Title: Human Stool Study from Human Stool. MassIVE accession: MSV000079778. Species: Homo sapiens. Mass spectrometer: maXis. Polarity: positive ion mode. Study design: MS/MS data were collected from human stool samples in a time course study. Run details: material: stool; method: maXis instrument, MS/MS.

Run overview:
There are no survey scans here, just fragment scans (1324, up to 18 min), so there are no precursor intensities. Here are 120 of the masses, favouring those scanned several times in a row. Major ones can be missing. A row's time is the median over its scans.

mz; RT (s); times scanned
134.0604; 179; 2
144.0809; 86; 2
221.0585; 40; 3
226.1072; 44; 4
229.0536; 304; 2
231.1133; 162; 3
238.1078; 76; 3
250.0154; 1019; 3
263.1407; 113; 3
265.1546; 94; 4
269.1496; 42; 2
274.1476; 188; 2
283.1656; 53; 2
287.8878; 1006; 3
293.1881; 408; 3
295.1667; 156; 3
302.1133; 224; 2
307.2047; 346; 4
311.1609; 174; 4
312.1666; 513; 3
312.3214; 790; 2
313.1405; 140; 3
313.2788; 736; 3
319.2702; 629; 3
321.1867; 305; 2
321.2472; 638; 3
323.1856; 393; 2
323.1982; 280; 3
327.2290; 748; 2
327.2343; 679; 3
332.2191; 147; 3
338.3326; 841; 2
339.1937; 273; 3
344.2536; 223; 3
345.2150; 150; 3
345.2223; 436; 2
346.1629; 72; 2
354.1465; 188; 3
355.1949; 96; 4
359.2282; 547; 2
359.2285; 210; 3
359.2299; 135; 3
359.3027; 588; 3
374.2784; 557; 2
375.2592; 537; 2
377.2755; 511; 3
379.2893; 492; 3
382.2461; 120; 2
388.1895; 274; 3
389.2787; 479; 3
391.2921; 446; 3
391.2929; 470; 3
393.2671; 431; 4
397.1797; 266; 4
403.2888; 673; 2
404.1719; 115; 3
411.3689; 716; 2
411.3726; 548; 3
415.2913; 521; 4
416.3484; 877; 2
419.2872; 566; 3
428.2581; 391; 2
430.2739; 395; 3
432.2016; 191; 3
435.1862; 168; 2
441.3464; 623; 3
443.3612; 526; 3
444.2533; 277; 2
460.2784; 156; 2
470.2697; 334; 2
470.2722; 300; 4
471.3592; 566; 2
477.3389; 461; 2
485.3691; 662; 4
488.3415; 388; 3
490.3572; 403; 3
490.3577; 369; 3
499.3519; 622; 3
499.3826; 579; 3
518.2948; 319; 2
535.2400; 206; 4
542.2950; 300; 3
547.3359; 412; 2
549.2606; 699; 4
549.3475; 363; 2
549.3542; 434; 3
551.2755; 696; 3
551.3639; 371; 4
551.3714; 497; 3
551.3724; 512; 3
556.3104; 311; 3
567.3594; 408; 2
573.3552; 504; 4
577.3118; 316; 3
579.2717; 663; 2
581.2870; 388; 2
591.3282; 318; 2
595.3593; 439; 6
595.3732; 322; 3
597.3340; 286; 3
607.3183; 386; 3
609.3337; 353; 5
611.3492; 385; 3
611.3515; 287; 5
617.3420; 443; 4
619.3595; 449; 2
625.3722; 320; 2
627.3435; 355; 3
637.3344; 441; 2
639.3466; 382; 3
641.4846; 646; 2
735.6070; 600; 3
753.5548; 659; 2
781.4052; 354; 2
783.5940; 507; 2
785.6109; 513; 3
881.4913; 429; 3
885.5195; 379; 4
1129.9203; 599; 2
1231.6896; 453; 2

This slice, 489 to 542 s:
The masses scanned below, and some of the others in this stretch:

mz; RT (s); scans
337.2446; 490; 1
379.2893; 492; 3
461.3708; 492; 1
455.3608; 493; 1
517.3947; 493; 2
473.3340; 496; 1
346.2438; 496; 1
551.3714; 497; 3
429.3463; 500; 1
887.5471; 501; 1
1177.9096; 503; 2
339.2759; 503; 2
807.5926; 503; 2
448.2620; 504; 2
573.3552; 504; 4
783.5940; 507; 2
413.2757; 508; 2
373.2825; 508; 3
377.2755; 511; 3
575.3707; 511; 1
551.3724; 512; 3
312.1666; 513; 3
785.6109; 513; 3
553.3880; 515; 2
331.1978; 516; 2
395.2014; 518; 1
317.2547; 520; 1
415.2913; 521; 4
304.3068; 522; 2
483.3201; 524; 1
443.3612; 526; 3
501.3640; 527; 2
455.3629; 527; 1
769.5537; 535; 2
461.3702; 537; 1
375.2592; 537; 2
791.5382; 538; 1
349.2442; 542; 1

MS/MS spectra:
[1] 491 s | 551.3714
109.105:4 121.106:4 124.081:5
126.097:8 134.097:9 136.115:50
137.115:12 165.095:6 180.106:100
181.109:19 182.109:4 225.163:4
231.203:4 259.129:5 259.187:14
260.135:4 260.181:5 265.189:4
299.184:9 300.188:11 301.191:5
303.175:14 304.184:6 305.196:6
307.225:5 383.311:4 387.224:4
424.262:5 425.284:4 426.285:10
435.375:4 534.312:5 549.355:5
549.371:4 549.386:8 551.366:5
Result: Formula only (level 4): C29H45F3N6O, [M+H]+.
Peak assignments: 551.366 = C29H46F3N6O+ (precursor); 426.285 = C22H35F3N5+; 424.262 = C23H33F3N3O+; 305.196 = C14H24F3N4+; 299.184 = C17H23N4O+; 165.095 = C5H11F2N4+; 136.115 = C6H15FNO+

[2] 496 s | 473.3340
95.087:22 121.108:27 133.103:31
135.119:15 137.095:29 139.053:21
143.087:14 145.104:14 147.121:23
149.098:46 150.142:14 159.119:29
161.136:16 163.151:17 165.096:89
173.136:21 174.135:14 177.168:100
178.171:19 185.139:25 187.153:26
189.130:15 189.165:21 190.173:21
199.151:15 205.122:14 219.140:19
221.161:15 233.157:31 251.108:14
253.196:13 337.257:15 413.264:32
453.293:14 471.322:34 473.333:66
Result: Fragments with one fitting formula: 135.119 C10H15+, 95.087 C7H11+. Formula: undetermined. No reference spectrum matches.

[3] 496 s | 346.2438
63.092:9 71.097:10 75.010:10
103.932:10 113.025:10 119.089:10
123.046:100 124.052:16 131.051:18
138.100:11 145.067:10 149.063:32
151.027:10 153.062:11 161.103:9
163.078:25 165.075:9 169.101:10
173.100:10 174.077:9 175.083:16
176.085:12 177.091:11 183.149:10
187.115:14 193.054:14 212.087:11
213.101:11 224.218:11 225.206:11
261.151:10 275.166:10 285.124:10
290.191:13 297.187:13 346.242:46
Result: Fragments with one fitting formula: 113.025 C5H5O3+, 75.010 C2H3O3+. Formula: undetermined. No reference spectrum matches.

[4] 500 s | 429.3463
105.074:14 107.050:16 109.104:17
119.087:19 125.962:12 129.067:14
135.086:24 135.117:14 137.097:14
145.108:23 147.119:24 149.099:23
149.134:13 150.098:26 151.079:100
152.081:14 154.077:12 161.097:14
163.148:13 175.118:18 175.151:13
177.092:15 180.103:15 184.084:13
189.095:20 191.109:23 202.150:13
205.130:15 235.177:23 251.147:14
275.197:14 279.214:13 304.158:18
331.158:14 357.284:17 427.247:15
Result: Fragments with one fitting formula: 149.134 C11H17+. Formula: undetermined. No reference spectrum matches.

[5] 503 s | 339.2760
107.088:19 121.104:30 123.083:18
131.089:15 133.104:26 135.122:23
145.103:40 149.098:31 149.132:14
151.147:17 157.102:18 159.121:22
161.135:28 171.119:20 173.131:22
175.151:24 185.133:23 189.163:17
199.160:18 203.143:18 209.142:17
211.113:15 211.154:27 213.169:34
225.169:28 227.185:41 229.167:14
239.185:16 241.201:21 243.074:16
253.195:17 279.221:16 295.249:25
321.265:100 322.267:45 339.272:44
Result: Neutral losses: H2O to 321.265. Formula: undetermined. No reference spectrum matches.

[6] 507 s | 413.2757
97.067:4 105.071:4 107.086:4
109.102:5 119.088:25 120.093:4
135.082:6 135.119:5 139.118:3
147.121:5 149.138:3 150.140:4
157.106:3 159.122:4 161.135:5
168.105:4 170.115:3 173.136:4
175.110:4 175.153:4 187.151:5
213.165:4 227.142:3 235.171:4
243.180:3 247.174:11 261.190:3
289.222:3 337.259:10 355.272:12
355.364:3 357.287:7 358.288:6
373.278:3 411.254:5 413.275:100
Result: Tentative composition C23H38N2NaO3+. Another ion of the same compound would help confirm this.

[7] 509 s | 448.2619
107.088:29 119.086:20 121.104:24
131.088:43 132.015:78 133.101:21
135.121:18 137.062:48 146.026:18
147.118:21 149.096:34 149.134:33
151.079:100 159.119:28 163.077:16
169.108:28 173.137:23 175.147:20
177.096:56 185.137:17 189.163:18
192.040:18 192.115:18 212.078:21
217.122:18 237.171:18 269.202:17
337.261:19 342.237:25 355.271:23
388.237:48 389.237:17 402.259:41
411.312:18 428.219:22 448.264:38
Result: Neutral losses: CH2O2 to 402.259. Fragments with one fitting formula: 149.134 C11H17+. Formula: undetermined. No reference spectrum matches.

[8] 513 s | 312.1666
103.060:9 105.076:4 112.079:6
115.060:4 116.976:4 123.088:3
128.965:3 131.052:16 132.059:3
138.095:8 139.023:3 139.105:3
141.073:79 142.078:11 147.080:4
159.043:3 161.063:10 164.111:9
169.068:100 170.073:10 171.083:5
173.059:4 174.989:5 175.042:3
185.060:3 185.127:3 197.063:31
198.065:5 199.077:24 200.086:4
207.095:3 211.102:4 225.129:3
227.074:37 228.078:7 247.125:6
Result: Tentative composition C16H26NO3S+.
Peak assignments: 227.074 = C11H15O3S+ (loss of C5H11N); 199.077 = C10H15O2S+; 197.063 = C10H13O2S+; 171.083 = C9H15OS+; 169.068 = C9H13OS+; 164.111 = C7H18NOS+; 161.063 = C7H13O2S+; 141.073 = C8H13S+; 131.052 = C6H11OS+

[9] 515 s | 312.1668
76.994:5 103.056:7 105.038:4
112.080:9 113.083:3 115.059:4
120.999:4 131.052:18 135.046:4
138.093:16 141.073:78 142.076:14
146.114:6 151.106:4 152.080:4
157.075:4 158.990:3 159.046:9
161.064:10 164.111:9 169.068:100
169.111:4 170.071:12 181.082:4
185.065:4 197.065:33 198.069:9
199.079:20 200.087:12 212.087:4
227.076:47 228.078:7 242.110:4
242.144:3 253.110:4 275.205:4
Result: Tentative composition C16H26NO3S+.
Peak assignments: 199.079 = C10H15O2S+; 197.065 = C10H13O2S+; 169.068 = C9H13OS+; 164.111 = C7H18NOS+; 161.064 = C7H13O2S+; 141.073 = C8H13S+; 138.093 = C8H12NO+; 131.052 = C6H11OS+; 115.059 = C6H11S+; 103.056 = C5H11S+

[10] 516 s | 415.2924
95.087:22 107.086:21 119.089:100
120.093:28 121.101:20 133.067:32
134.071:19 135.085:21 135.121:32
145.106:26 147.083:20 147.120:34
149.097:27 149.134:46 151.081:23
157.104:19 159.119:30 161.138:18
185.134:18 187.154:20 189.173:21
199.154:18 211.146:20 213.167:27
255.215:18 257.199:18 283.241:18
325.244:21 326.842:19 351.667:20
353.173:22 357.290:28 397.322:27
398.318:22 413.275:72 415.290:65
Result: Fragments with one fitting formula: 149.134 C11H17+, 107.086 C8H11+, 95.087 C7H11+. Formula: undetermined. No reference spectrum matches.

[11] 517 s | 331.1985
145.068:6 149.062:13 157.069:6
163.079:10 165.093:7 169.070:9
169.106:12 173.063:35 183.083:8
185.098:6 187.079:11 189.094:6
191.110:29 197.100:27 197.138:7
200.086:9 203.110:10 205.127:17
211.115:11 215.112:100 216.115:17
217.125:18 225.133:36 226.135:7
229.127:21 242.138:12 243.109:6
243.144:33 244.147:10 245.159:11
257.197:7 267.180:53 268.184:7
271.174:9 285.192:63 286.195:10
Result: Tentative composition C14H27N4O5+. The call may need more than this one scan.
Peak assignments: 285.192 = C13H25N4O3+ (loss of CH2O2); 271.174 = C12H23N4O3+ (loss of C2H4O2); 267.180 = C13H23N4O2+ (loss of CH2O2 + H2O); 257.197 = C12H25N4O2+ (loss of C2H2O3); 245.159 = C10H21N4O3+ (loss of C4H6O2); 243.144 = C10H19N4O3+ (loss of C4H8O2); 243.109 = C9H15N4O4+ (loss of C5H12O); 242.138 = C12H20NO4+ (loss of C2H7N3O); 215.112 = C8H15N4O3+; 197.138 = C9H17N4O+; 165.093 = C10H13O2+

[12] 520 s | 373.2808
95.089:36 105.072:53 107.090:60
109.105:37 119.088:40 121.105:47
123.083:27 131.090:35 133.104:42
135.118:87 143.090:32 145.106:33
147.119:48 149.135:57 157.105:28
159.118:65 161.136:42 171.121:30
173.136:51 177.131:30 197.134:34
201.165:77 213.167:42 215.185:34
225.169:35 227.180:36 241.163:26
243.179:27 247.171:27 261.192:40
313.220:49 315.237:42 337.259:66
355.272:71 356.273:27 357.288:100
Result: Neutral losses: H2O to 355.272, 2 H2O to 337.259. Fragments with one fitting formula: 135.118 C10H15+. Formula: undetermined. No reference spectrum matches.

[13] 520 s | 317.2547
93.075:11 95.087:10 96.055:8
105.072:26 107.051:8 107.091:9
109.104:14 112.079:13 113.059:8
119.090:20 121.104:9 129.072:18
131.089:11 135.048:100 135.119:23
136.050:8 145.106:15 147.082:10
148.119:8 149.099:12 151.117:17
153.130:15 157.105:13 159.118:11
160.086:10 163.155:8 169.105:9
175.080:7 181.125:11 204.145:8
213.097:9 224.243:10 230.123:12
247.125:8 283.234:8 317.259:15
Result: Fragments with one fitting formula: 163.155 C6H19N4O+, 135.119 C10H15+, 95.087 C7H11+. Formula: undetermined. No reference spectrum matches.

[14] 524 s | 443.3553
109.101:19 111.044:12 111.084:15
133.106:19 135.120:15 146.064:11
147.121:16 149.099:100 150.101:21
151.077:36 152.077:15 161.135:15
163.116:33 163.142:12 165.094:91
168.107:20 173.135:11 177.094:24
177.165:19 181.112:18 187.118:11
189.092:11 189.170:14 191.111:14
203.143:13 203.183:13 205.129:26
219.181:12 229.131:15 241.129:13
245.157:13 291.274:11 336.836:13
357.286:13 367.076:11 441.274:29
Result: Tentative composition C29H47O3+. A better scan would help confirm this. Much of the strong signal is not assigned to this ion.

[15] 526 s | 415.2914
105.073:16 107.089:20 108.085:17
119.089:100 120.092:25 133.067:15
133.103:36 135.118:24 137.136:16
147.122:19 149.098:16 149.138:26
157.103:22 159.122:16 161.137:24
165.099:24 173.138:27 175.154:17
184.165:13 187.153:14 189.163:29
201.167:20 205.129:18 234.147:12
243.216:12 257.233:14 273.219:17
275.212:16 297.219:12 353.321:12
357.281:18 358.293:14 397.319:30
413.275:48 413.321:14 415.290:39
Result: Fragments with one fitting formula: 149.138 C5H17N4O+, 135.118 C10H15+. Formula: undetermined. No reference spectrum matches.

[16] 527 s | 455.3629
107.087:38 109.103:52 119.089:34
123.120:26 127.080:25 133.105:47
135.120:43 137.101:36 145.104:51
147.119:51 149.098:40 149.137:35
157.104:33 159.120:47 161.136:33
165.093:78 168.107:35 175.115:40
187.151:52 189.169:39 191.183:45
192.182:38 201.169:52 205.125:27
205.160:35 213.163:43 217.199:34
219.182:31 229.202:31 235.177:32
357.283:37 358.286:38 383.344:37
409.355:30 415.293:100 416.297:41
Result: Neutral losses: CH2O2 to 409.355. Fragments with one fitting formula: 109.103 C8H13+, 107.087 C8H11+. Formula: undetermined. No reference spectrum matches.

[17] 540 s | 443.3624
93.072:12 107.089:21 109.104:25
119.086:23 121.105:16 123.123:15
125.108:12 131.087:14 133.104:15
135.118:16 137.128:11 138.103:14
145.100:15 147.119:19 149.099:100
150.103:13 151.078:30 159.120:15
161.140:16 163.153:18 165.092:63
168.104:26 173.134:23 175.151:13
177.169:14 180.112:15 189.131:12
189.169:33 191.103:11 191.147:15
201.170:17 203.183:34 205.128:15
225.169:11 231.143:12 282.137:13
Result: Fragments with one fitting formula: 161.140 C6H17N4O+, 135.118 C10H15+, 125.108 C7H13N2+, 119.086 C9H11+. Formula: undetermined. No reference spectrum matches.

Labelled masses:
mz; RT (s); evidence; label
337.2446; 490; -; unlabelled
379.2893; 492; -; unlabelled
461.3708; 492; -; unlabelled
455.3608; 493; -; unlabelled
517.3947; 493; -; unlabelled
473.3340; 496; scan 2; unlabelled
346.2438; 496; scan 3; unlabelled
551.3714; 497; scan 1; probably C29H45F3N6O [M+H]+
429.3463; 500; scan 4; unlabelled
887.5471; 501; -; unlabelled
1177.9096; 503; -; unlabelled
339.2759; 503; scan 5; unlabelled
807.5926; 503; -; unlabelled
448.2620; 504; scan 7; unlabelled
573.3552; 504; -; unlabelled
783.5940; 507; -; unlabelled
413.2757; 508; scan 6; tentatively C23H38N2NaO3+
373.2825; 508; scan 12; unlabelled
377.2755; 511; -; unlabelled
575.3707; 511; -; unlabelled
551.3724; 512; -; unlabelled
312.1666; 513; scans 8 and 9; tentatively C16H26NO3S+
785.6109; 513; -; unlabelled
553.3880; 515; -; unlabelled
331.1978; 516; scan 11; tentatively C14H27N4O5+
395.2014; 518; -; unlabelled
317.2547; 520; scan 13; unlabelled
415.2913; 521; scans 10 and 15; unlabelled
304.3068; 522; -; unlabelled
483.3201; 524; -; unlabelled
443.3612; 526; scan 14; tentatively C29H47O3+ (the spectrum may be mixed)
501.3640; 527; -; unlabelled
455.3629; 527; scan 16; unlabelled
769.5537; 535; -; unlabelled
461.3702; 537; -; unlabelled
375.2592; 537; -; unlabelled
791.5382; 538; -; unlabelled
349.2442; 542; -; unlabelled